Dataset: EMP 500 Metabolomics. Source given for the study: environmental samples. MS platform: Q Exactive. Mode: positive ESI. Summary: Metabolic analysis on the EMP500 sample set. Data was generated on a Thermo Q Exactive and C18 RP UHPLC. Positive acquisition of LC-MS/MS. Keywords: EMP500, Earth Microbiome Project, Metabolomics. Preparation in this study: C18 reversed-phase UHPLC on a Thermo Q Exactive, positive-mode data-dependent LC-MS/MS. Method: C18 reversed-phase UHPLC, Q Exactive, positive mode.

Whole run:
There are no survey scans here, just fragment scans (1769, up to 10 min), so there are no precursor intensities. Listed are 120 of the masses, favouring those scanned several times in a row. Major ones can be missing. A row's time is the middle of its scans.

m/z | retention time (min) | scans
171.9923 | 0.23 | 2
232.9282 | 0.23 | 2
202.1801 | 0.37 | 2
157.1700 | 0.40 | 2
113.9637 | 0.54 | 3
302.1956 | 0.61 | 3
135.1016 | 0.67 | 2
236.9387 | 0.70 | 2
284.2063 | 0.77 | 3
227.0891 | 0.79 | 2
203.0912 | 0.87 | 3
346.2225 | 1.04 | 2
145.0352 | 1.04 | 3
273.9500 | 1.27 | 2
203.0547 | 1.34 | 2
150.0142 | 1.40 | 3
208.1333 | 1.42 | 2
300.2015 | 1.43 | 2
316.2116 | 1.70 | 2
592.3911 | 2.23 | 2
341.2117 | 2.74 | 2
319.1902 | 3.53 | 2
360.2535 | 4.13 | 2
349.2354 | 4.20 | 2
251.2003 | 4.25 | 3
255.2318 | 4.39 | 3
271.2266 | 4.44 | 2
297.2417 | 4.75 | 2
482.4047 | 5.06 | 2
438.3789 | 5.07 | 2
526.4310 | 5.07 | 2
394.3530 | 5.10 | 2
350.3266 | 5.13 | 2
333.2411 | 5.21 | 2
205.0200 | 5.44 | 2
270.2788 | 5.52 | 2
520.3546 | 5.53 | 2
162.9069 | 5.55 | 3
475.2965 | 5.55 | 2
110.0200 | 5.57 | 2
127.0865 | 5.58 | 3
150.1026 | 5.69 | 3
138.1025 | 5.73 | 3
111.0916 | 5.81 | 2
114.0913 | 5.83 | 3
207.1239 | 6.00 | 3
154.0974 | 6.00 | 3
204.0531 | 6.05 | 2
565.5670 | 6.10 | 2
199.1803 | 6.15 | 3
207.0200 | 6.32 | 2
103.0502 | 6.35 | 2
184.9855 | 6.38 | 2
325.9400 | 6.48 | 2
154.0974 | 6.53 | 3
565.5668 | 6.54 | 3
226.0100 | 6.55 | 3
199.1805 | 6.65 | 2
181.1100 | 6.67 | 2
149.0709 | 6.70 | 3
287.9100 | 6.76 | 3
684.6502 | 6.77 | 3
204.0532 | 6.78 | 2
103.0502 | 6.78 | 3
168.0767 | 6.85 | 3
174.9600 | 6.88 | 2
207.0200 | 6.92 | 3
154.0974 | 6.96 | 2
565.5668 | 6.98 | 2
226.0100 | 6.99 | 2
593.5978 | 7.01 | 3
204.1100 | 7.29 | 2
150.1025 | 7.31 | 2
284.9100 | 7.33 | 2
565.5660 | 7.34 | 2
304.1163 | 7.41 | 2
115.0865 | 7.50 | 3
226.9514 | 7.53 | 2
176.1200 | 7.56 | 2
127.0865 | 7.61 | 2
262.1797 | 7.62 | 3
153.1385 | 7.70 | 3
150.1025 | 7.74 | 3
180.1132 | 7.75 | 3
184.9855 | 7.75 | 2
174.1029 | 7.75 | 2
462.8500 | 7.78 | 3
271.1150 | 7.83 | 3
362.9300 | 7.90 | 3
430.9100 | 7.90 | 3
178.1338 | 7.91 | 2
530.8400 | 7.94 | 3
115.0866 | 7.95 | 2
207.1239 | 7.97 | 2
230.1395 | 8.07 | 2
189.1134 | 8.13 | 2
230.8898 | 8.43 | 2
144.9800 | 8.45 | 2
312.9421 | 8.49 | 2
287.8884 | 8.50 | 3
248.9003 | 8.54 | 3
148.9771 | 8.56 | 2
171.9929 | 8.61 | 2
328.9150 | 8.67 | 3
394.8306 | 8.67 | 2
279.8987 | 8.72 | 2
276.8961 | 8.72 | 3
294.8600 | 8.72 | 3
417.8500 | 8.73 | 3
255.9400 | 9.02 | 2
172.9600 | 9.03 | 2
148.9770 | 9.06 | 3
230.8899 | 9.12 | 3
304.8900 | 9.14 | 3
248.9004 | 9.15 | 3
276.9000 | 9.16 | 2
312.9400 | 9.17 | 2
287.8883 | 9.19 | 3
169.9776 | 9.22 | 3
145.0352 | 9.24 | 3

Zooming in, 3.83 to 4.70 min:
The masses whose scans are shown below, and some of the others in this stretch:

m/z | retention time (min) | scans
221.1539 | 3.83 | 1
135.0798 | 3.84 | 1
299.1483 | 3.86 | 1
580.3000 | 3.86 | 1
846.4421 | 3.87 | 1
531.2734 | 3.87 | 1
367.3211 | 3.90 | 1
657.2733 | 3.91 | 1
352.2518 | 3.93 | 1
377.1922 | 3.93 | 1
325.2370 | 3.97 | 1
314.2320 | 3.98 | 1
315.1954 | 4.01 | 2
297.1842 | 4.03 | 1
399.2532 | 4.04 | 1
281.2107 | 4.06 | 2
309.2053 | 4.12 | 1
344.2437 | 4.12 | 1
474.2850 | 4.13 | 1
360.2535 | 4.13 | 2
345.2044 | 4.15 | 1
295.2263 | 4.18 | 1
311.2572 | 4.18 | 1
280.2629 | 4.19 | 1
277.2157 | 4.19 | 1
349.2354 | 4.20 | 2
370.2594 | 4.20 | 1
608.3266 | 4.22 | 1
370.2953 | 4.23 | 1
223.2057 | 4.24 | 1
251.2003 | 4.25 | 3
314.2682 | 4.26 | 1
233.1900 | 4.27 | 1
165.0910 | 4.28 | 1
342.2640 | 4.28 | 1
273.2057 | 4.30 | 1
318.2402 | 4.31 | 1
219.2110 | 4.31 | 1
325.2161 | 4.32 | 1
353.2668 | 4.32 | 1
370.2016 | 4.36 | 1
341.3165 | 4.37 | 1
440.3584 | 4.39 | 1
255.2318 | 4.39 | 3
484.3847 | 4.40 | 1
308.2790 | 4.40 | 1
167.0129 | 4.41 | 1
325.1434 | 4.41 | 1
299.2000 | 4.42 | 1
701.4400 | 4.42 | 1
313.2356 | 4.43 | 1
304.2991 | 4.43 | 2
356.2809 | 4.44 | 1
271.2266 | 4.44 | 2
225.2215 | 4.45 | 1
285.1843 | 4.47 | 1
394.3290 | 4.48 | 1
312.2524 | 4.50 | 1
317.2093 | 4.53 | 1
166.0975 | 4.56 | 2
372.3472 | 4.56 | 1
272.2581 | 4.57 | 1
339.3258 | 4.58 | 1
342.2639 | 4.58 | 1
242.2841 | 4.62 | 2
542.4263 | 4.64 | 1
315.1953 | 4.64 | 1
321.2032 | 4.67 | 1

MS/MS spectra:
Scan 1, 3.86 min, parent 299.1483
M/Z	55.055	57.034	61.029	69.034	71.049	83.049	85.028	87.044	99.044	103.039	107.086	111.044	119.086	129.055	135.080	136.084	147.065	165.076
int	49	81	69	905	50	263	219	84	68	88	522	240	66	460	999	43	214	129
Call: Likely formula C15H22O6 ([M+H]+, ion C15H23O6+).
Peaks:
55.055 C4H7+
57.034 C3H5O+
61.029 C2H5O2+
69.034 C4H5O+
71.049 C4H7O+
83.049 C5H7O+
85.028 C4H5O2+
87.044 C4H7O2+
99.044 C5H7O2+
103.039 C4H7O3+
107.086 C8H11+
111.044 C6H7O2+
119.086 C9H11+
129.055 C6H9O3+
135.080 C9H11O+
147.065 C6H11O4+
165.076 C6H13O5+
Possible structures for C15H22O6 [M+H]+ (probability):
Cc1ccc(C2OCC(O)C(C(O)C(O)CO)O2)cc1C: 14%
Cc1ccc(C2OC(CO)C(O)C(C(O)CO)O2)cc1C: 11%
Cc1ccc(C2OCC(O)C(C(O)C(O)CO)O2)c(C)c1: 5%
none of these: 70%

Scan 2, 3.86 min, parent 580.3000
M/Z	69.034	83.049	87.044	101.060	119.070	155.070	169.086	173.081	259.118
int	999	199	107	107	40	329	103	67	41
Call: Likely formula C26H42O13 ([M+NH4]+, ion C26H46NO13+).
Peaks:
69.034 C4H5O+
83.049 C5H7O+
87.044 C4H7O2+
101.060 C5H9O2+
119.070 C5H11O3+
155.070 C8H11O3+
169.086 C9H13O3+
173.081 C8H13O4+
259.118 C12H19O6+

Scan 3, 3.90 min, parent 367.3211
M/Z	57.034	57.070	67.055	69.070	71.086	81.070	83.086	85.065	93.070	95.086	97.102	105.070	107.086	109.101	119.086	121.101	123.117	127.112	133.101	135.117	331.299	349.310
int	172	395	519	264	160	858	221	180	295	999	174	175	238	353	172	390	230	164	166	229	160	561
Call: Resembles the [M+H]+ spectrum of FA 20:2 (m/z 309.2788); the precursor differs by +C3H6O. Formula C23H42O3, [M+H]+. The scaffold is a hypothesis.
Peaks:
67.055 C5H7+
81.070 C6H9+
83.086 C6H11+
85.065 C5H9O+
93.070 C7H9+
95.086 C7H11+
97.102 C7H13+
105.070 C8H9+
107.086 C8H11+
109.101 C8H13+
119.086 C9H11+
121.101 C9H13+
123.117 C9H15+
133.101 C10H13+
135.117 C10H15+
331.299 C23H39O+ loss of 2 H2O
349.310 C23H41O2+ loss of H2O

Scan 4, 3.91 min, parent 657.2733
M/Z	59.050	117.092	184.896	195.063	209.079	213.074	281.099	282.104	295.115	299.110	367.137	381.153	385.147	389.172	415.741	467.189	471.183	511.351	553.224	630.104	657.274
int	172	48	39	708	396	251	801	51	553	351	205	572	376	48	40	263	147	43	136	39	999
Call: Likely formula C29H46O15 ([M+Na]+, ion C29H46NaO15+).
Peaks:
59.050 C3H7O+
117.092 C6H13O2+
195.063 C8H12NaO4+
209.079 C9H14NaO4+
213.074 C8H14NaO5+
281.099 C12H18NaO6+
295.115 C13H20NaO6+
299.110 C12H20NaO7+
367.137 C16H24NaO8+
471.183 C20H32NaO11+
553.224 C25H38NaO12+
657.274 precursor
Possible structures for C29H46O15 [M+Na]+ (probability):
COC(=O)CC(C)OC(=O)CC(C)OC(=O)CC(C)OC(=O)CC(C)OC(=O)CC(C)OC(=O)CC(C)OC(=O)CC(C)O (in silico): 18%
none of these: 82%

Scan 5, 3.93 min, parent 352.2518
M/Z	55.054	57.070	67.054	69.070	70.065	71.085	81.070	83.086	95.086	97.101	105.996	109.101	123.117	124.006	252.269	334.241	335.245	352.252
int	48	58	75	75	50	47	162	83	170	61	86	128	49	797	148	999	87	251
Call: Likely formula C17H37NO4S ([M+H]+, ion C17H38NO4S+).
Peaks:
55.054 C4H7+
57.070 C4H9+
67.054 C5H7+
69.070 C5H9+
70.065 C4H8N+
71.085 C5H11+
81.070 C6H9+
83.086 C6H11+
95.086 C7H11+
97.101 C7H13+
105.996 C2H4NO2S+
109.101 C8H13+
123.117 C9H15+
124.006 C2H6NO3S+
252.269 C17H34N+
334.241 C17H36NO3S+ loss of H2O
352.252 precursor

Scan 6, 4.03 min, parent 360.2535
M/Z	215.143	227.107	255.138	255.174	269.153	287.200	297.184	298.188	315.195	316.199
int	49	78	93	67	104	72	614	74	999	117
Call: Composition C22H34NO3+; not identified further.
Peaks:
215.143 C15H19O+
255.174 C18H23O+
287.200 C19H27O2+ loss of C3H7NO
297.184 C20H25O2+
315.195 C20H27O3+ loss of C2H7N

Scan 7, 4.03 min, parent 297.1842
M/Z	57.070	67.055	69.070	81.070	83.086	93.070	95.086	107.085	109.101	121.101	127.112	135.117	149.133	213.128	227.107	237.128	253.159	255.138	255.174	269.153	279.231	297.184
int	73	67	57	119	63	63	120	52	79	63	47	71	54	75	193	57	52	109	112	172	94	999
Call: Composition C20H25O2+; not identified further.
Peaks:
57.070 C4H9+
67.055 C5H7+
69.070 C5H9+
81.070 C6H9+
83.086 C6H11+
93.070 C7H9+
95.086 C7H11+
107.085 C8H11+
109.101 C8H13+
121.101 C9H13+
127.112 C8H15O+
135.117 C10H15+
149.133 C11H17+
213.128 C15H17O+ loss of C5H8O
227.107 C15H15O2+ loss of C5H10
237.128 C17H17O+ loss of C3H8O
253.159 C18H21O+ loss of C2H4O
255.138 C17H19O2+ loss of C3H6
255.174 C18H23O+ loss of C2H2O
269.153 C18H21O2+ loss of C2H4
297.184 precursor

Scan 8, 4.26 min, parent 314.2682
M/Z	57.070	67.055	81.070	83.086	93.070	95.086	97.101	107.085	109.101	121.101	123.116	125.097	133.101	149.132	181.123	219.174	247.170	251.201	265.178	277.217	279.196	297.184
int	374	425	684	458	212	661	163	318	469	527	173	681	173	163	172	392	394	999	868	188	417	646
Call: Likely formula C18H32O3 ([M+NH4]+, ion C18H36NO3+).
Peaks:
57.070 C4H9+
67.055 C5H7+
81.070 C6H9+
83.086 C6H11+
93.070 C7H9+
95.086 C7H11+
97.101 C7H13+
107.085 C8H11+
109.101 C8H13+
121.101 C9H13+
123.116 C9H15+
125.097 C8H13O+
133.101 C10H13+
149.132 C11H17+
219.174 C15H23O+
251.201 C16H27O2+

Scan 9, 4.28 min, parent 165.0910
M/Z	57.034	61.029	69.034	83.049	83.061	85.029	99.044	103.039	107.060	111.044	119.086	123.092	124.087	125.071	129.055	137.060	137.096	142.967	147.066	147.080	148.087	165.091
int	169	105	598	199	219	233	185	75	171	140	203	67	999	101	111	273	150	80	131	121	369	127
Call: Composition C10H13O2+; not identified further.
Peaks:
57.034 C3H5O+
61.029 C2H5O2+
69.034 C4H5O+ loss of C6H8O
83.049 C5H7O+ loss of C5H6O
85.029 C4H5O2+ loss of C6H8
99.044 C5H7O2+ loss of C5H6
111.044 C6H7O2+ loss of C4H6
119.086 C9H11+ loss of CH2O2
137.060 C8H9O2+ loss of C2H4
137.096 C9H13O+ loss of CO
147.080 C10H11O+ loss of H2O
165.091 precursor

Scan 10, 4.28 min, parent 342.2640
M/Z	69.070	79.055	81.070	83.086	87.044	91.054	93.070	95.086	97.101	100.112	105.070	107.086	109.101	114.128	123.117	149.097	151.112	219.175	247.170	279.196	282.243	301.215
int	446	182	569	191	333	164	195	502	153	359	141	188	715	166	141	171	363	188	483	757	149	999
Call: Composition C19H36NO4+; not identified further.
Peaks:
69.070 C5H9+
79.055 C6H7+
81.070 C6H9+
83.086 C6H11+
87.044 C4H7O2+
91.054 C7H7+
93.070 C7H9+
95.086 C7H11+
97.101 C7H13+
105.070 C8H9+
107.086 C8H11+
109.101 C8H13+
123.117 C9H15+
149.097 C10H13O+
151.112 C10H15O+
247.170 C16H23O2+
279.196 C17H27O3+
282.243 C17H32NO2+ loss of C2H4O2

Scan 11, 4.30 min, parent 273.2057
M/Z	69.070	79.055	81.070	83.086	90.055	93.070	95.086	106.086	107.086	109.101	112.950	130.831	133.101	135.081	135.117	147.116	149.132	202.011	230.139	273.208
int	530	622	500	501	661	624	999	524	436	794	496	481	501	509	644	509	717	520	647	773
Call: Ion formula probably C15H29O4+.
Peaks:
69.070 C5H9+
79.055 C6H7+
81.070 C6H9+
83.086 C6H11+
93.070 C7H9+
95.086 C7H11+
107.086 C8H11+
109.101 C8H13+
133.101 C10H13+
135.081 C9H11O+
135.117 C10H15+
147.116 C11H15+
273.208 precursor
Possible structures for C15H28O4 [M+H]+ (probability):
Agripilol A, CC1(C)C(O)CCC2(C)C(CO)C(O)(CO)CCC12: 14%
none of these: 86%

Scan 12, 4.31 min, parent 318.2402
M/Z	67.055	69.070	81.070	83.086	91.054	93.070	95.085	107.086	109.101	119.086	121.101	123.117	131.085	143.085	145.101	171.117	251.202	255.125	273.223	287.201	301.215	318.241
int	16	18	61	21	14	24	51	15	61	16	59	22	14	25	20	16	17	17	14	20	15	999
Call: Ion formula probably C18H33NNaO2+. This ion alone may not settle the call.
Peaks:
67.055 C5H7+
69.070 C5H9+
81.070 C6H9+
83.086 C6H11+
91.054 C7H7+
93.070 C7H9+
95.085 C7H11+
107.086 C8H11+
109.101 C8H13+
119.086 C9H11+
121.101 C9H13+
123.117 C9H15+
131.085 C10H11+
143.085 C11H11+
145.101 C11H13+
171.117 C13H15+
251.202 C16H27O2+ loss of C2H6NNa
301.215 C18H30NaO2+ loss of NH3
318.241 precursor

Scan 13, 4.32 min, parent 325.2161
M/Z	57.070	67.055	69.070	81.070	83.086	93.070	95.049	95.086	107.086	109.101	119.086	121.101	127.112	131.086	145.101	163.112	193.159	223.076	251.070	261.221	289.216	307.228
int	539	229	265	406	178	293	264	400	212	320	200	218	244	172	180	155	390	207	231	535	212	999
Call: Ion formula probably C22H29O2+.
Peaks:
57.070 C4H9+
67.055 C5H7+
69.070 C5H9+
81.070 C6H9+
83.086 C6H11+
93.070 C7H9+
95.049 C6H7O+
95.086 C7H11+
107.086 C8H11+
109.101 C8H13+
119.086 C9H11+
121.101 C9H13+
127.112 C8H15O+
131.086 C10H11+
145.101 C11H13+
163.112 C11H15O+
193.159 C13H21O+

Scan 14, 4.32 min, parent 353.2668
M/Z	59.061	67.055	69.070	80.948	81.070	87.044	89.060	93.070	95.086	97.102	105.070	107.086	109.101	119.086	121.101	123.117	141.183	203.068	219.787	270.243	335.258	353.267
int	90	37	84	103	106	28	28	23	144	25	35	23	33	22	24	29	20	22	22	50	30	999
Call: Composition C21H37O4+; not identified further. A better scan would help confirm this.
Peaks:
67.055 C5H7+
69.070 C5H9+
81.070 C6H9+
87.044 C4H7O2+
93.070 C7H9+
95.086 C7H11+
97.102 C7H13+
105.070 C8H9+
107.086 C8H11+
109.101 C8H13+
119.086 C9H11+
121.101 C9H13+
123.117 C9H15+
335.258 C21H35O3+ loss of H2O
353.267 precursor

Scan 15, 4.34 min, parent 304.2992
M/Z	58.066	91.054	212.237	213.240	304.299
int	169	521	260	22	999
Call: Likely Benzododecinium, CCCCCCCCCCCC[N+](C)(C)Cc1ccccc1 or a close isomer (C21H38N, [M]+). Class: Benzene and substituted derivatives.
Peaks:
58.066 C3H8N+
91.054 C7H7+
212.237 C14H30N+ loss of C7H8
304.299 precursor

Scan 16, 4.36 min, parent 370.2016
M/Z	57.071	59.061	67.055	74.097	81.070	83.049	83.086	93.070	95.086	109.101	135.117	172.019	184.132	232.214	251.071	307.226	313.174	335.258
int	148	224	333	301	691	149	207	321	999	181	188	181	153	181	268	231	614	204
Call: Ion formula probably C22H28NO4+. A better scan would help confirm this.
Peaks:
57.071 C4H9+
67.055 C5H7+
81.070 C6H9+
83.049 C5H7O+
83.086 C6H11+
93.070 C7H9+
95.086 C7H11+
109.101 C8H13+
135.117 C10H15+
184.132 C10H18NO2+

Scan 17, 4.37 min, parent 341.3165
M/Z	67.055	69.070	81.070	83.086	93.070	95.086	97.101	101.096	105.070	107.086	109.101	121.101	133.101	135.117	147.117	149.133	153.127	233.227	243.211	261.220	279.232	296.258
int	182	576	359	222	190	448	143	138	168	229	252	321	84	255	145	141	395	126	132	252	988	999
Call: Ion formula probably C20H41N2O2+. A better scan would help confirm this.
Peaks:
67.055 C5H7+
69.070 C5H9+
81.070 C6H9+
83.086 C6H11+
93.070 C7H9+
95.086 C7H11+
97.101 C7H13+
101.096 C6H13O+
105.070 C8H9+
107.086 C8H11+
109.101 C8H13+
121.101 C9H13+
133.101 C10H13+
135.117 C10H15+
147.117 C11H15+
149.133 C11H17+
153.127 C10H17O+
233.227 C17H29+
296.258 C18H34NO2+ loss of C2H7N
Possible structures for C20H40N2O2 [M+H]+ (probability):
CC(C)CCC(CC(=O)NCCCN(C)C)C1CCOC(C)(C)C1: 25%
none of these: 75%

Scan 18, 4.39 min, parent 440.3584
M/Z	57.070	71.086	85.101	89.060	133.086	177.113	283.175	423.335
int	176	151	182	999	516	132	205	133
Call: [M+NH4]+ of C22H46O7; a weak lead is CCCCCCCCCCOCCOCCOCCOCCOCCOCCO or something close to it.
Peaks:
57.070 C4H9+
71.086 C5H11+
85.101 C6H13+
89.060 C4H9O2+
133.086 C6H13O3+
177.113 C8H17O4+
283.175 C12H27O7+

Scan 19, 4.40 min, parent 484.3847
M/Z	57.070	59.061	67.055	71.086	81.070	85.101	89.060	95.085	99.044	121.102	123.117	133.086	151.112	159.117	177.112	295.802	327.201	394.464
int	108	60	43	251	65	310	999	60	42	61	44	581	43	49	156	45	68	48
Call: [M+NH4]+ of C24H50O8; a weak lead is CCCCCCCCCCOCCOCCOCCOCCOCCOCCOCCO or something close to it. Class: Organooxygen compounds. A better scan would help confirm this.
Peaks:
57.070 C4H9+
67.055 C5H7+
71.086 C5H11+
81.070 C6H9+
85.101 C6H13+
89.060 C4H9O2+
95.085 C7H11+
99.044 C5H7O2+
121.102 C9H13+
123.117 C9H15+
133.086 C6H13O3+
151.112 C10H15O+
159.117 C12H15+
177.112 C8H17O4+
327.201 C14H31O8+

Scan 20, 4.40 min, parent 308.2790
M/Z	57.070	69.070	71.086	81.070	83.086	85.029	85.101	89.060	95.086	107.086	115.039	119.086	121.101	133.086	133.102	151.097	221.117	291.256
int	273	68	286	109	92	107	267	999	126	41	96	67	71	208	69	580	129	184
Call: Ion formula probably C16H38NO4+. Class: Organooxygen compounds.
Peaks:
57.070 C4H9+
69.070 C5H9+
71.086 C5H11+
81.070 C6H9+
83.086 C6H11+
85.029 C4H5O2+
85.101 C6H13+
95.086 C7H11+
107.086 C8H11+
119.086 C9H11+
121.101 C9H13+
133.102 C10H13+
151.097 C6H15O4+
Possible structures for C16H34O4 [M+NH4]+ (probability):
2-[2-(2-decoxyethoxy)ethoxy]ethanol, CCCCCCCCCCOCCOCCOCCO: 34%
2-[2-[2-(8-methylnonoxy)ethoxy]ethoxy]ethanol, CC(C)CCCCCCCOCCOCCOCCO: 4%
none of these: 62%

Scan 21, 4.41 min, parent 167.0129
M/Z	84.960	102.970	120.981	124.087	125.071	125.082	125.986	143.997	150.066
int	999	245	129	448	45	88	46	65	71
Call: Likely calcium adduct ion: CaC5H7N2O2+.

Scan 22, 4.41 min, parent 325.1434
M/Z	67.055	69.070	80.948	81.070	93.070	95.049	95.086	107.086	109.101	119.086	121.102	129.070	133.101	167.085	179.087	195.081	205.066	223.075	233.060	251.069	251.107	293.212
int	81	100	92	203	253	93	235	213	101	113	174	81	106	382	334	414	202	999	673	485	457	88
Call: Likely formula C20H20O4 ([M+H]+, ion C20H21O4+).
Peaks:
67.055 C5H7+
69.070 C5H9+
81.070 C6H9+
93.070 C7H9+
95.049 C6H7O+
95.086 C7H11+
107.086 C8H11+
109.101 C8H13+
119.086 C9H11+
121.102 C9H13+
129.070 C10H9+
133.101 C10H13+
167.085 C13H11+
179.087 C14H11+
195.081 C14H11O+
205.066 C15H9O+
223.075 C15H11O2+
251.069 C16H11O3+ loss of C4H10O
251.107 C17H15O2+ loss of C3H6O2

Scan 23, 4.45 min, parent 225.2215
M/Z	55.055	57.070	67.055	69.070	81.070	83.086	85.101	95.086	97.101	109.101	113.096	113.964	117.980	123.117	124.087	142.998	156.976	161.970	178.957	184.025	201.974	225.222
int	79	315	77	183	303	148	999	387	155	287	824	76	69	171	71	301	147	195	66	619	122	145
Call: Composition C15H29O+; not identified further.
Peaks:
55.055 C4H7+
57.070 C4H9+
67.055 C5H7+
69.070 C5H9+
81.070 C6H9+
83.086 C6H11+
85.101 C6H13+
95.086 C7H11+
97.101 C7H13+
109.101 C8H13+
113.096 C7H13O+
123.117 C9H15+
225.222 precursor

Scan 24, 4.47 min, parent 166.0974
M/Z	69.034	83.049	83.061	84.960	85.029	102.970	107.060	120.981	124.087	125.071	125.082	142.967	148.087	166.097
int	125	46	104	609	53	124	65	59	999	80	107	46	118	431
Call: Likely formula C8H11N3O ([M+H]+, ion C8H12N3O+).
Peaks:
69.034 C4H5O+ loss of C4H7N3
83.049 C5H7O+ loss of C3H5N3
83.061 C4H7N2+ loss of C4H5NO
107.060 C6H7N2+ loss of C2H5NO
124.087 C6H10N3+ loss of C2H2O
125.071 C6H9N2O+ loss of C2H3N
148.087 C8H10N3+ loss of H2O
166.097 precursor

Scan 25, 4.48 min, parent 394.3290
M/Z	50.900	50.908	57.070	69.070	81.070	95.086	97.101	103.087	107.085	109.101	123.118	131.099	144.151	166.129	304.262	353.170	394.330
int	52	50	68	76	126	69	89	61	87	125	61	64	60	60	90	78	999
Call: Ion formula probably C22H45NNaO3+. This ion alone may not settle the call.
Peaks:
57.070 C4H9+
69.070 C5H9+
81.070 C6H9+
95.086 C7H11+
97.101 C7H13+
107.085 C8H11+
109.101 C8H13+
123.118 C9H15+
304.262 C18H35NNaO+ loss of C4H10O2
394.330 precursor

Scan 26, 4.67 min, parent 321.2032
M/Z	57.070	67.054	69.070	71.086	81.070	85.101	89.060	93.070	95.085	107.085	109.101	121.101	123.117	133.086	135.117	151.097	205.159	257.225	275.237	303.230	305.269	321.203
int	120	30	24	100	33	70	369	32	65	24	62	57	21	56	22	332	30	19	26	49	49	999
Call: Ion formula probably C17H30NaO4+. This ion alone may not settle the call.
Peaks:
57.070 C4H9+
67.054 C5H7+
69.070 C5H9+
71.086 C5H11+
81.070 C6H9+
85.101 C6H13+
93.070 C7H9+
95.085 C7H11+
107.085 C8H11+
109.101 C8H13+
121.101 C9H13+
123.117 C9H15+
135.117 C10H15+
151.097 C6H15O4+
205.159 C14H21O+
321.203 precursor

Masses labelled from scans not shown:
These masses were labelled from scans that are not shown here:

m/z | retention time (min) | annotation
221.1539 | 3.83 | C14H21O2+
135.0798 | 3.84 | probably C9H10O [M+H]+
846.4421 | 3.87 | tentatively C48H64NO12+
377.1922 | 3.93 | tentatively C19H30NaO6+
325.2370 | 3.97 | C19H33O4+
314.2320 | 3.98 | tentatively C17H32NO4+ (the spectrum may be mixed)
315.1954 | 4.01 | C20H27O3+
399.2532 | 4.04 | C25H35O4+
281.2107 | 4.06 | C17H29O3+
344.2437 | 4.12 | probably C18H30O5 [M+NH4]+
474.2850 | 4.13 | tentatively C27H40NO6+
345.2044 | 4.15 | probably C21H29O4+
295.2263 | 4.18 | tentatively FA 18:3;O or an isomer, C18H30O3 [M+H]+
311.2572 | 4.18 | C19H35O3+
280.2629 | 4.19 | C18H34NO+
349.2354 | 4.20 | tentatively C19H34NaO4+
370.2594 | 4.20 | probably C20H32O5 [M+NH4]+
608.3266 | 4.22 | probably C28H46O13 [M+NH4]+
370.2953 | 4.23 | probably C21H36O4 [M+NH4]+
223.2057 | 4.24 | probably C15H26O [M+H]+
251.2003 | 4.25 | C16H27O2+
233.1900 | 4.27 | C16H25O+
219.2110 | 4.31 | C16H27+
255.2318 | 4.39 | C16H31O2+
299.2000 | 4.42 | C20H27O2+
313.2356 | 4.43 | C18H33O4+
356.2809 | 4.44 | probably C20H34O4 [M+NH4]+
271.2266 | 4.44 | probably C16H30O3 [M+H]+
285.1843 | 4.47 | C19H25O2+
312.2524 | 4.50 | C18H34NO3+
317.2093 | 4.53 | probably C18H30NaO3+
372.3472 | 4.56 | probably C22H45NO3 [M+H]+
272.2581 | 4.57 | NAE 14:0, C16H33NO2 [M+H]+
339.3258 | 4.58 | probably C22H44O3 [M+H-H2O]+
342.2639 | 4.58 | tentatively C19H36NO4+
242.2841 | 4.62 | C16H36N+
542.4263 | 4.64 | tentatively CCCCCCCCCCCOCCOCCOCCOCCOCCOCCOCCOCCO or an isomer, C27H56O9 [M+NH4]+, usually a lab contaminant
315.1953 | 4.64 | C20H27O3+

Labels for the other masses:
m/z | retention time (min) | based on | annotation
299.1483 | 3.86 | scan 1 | probably C15H22O6 [M+H]+
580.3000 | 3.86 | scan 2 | probably C26H42O13 [M+NH4]+
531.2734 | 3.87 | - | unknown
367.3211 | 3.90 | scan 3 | probably C23H42O3 [M+H]+
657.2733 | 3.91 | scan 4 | probably C29H46O15 [M+Na]+
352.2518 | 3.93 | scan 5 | probably C17H37NO4S [M+H]+
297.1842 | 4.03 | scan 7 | C20H25O2+
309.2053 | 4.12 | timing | probably [M+H-H2O]+ of the molecule that gives 344.2437 (C18H30O5)
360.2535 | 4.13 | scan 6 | C22H34NO3+
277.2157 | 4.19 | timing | probably [M+H-H2O]+ of the molecule that gives 295.2263 (tentatively FA 18:3;O or an isomer)
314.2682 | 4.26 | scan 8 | probably C18H32O3 [M+NH4]+
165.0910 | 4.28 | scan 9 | C10H13O2+
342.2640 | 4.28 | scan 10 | C19H36NO4+
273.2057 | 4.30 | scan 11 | tentatively C15H29O4+
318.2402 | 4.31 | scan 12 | tentatively C18H33NNaO2+
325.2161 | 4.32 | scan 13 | tentatively C22H29O2+
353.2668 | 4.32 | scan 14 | probably C21H37O4+
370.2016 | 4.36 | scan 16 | tentatively C22H28NO4+
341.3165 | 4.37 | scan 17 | tentatively C20H41N2O2+
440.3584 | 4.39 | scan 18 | tentatively CCCCCCCCCCOCCOCCOCCOCCOCCOCCO or an isomer, C22H46O7 [M+NH4]+, usually a lab contaminant
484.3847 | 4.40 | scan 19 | tentatively CCCCCCCCCCOCCOCCOCCOCCOCCOCCOCCO or an isomer, C24H50O8 [M+NH4]+, usually a lab contaminant
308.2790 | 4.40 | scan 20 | tentatively C16H38NO4+
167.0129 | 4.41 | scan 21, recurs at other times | probably a calcium adduct ion (perhaps background, or a peak's tail)
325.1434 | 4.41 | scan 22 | probably C20H20O4 [M+H]+
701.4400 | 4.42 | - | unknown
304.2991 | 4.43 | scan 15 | likely Benzododecinium or an isomer, C21H38N [M]+, usually a lab contaminant
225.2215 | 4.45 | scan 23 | C15H29O+
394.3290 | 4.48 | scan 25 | tentatively C22H45NNaO3+
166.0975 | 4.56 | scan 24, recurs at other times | probably C8H11N3O [M+H]+ (perhaps background, or a peak's tail)
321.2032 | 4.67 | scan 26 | tentatively C17H30NaO4+

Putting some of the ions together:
- At 4.12 min, 2 masses probably come from one molecule, C18H30O5: 344.2437 [M+NH4]+ and 309.2053 [M+H-H2O]+.
- At 4.18 min, 2 masses probably come from one molecule, tentatively FA 18:3;O or an isomer (C18H30O3): 295.2263 [M+H]+ and 277.2157 [M+H-H2O]+.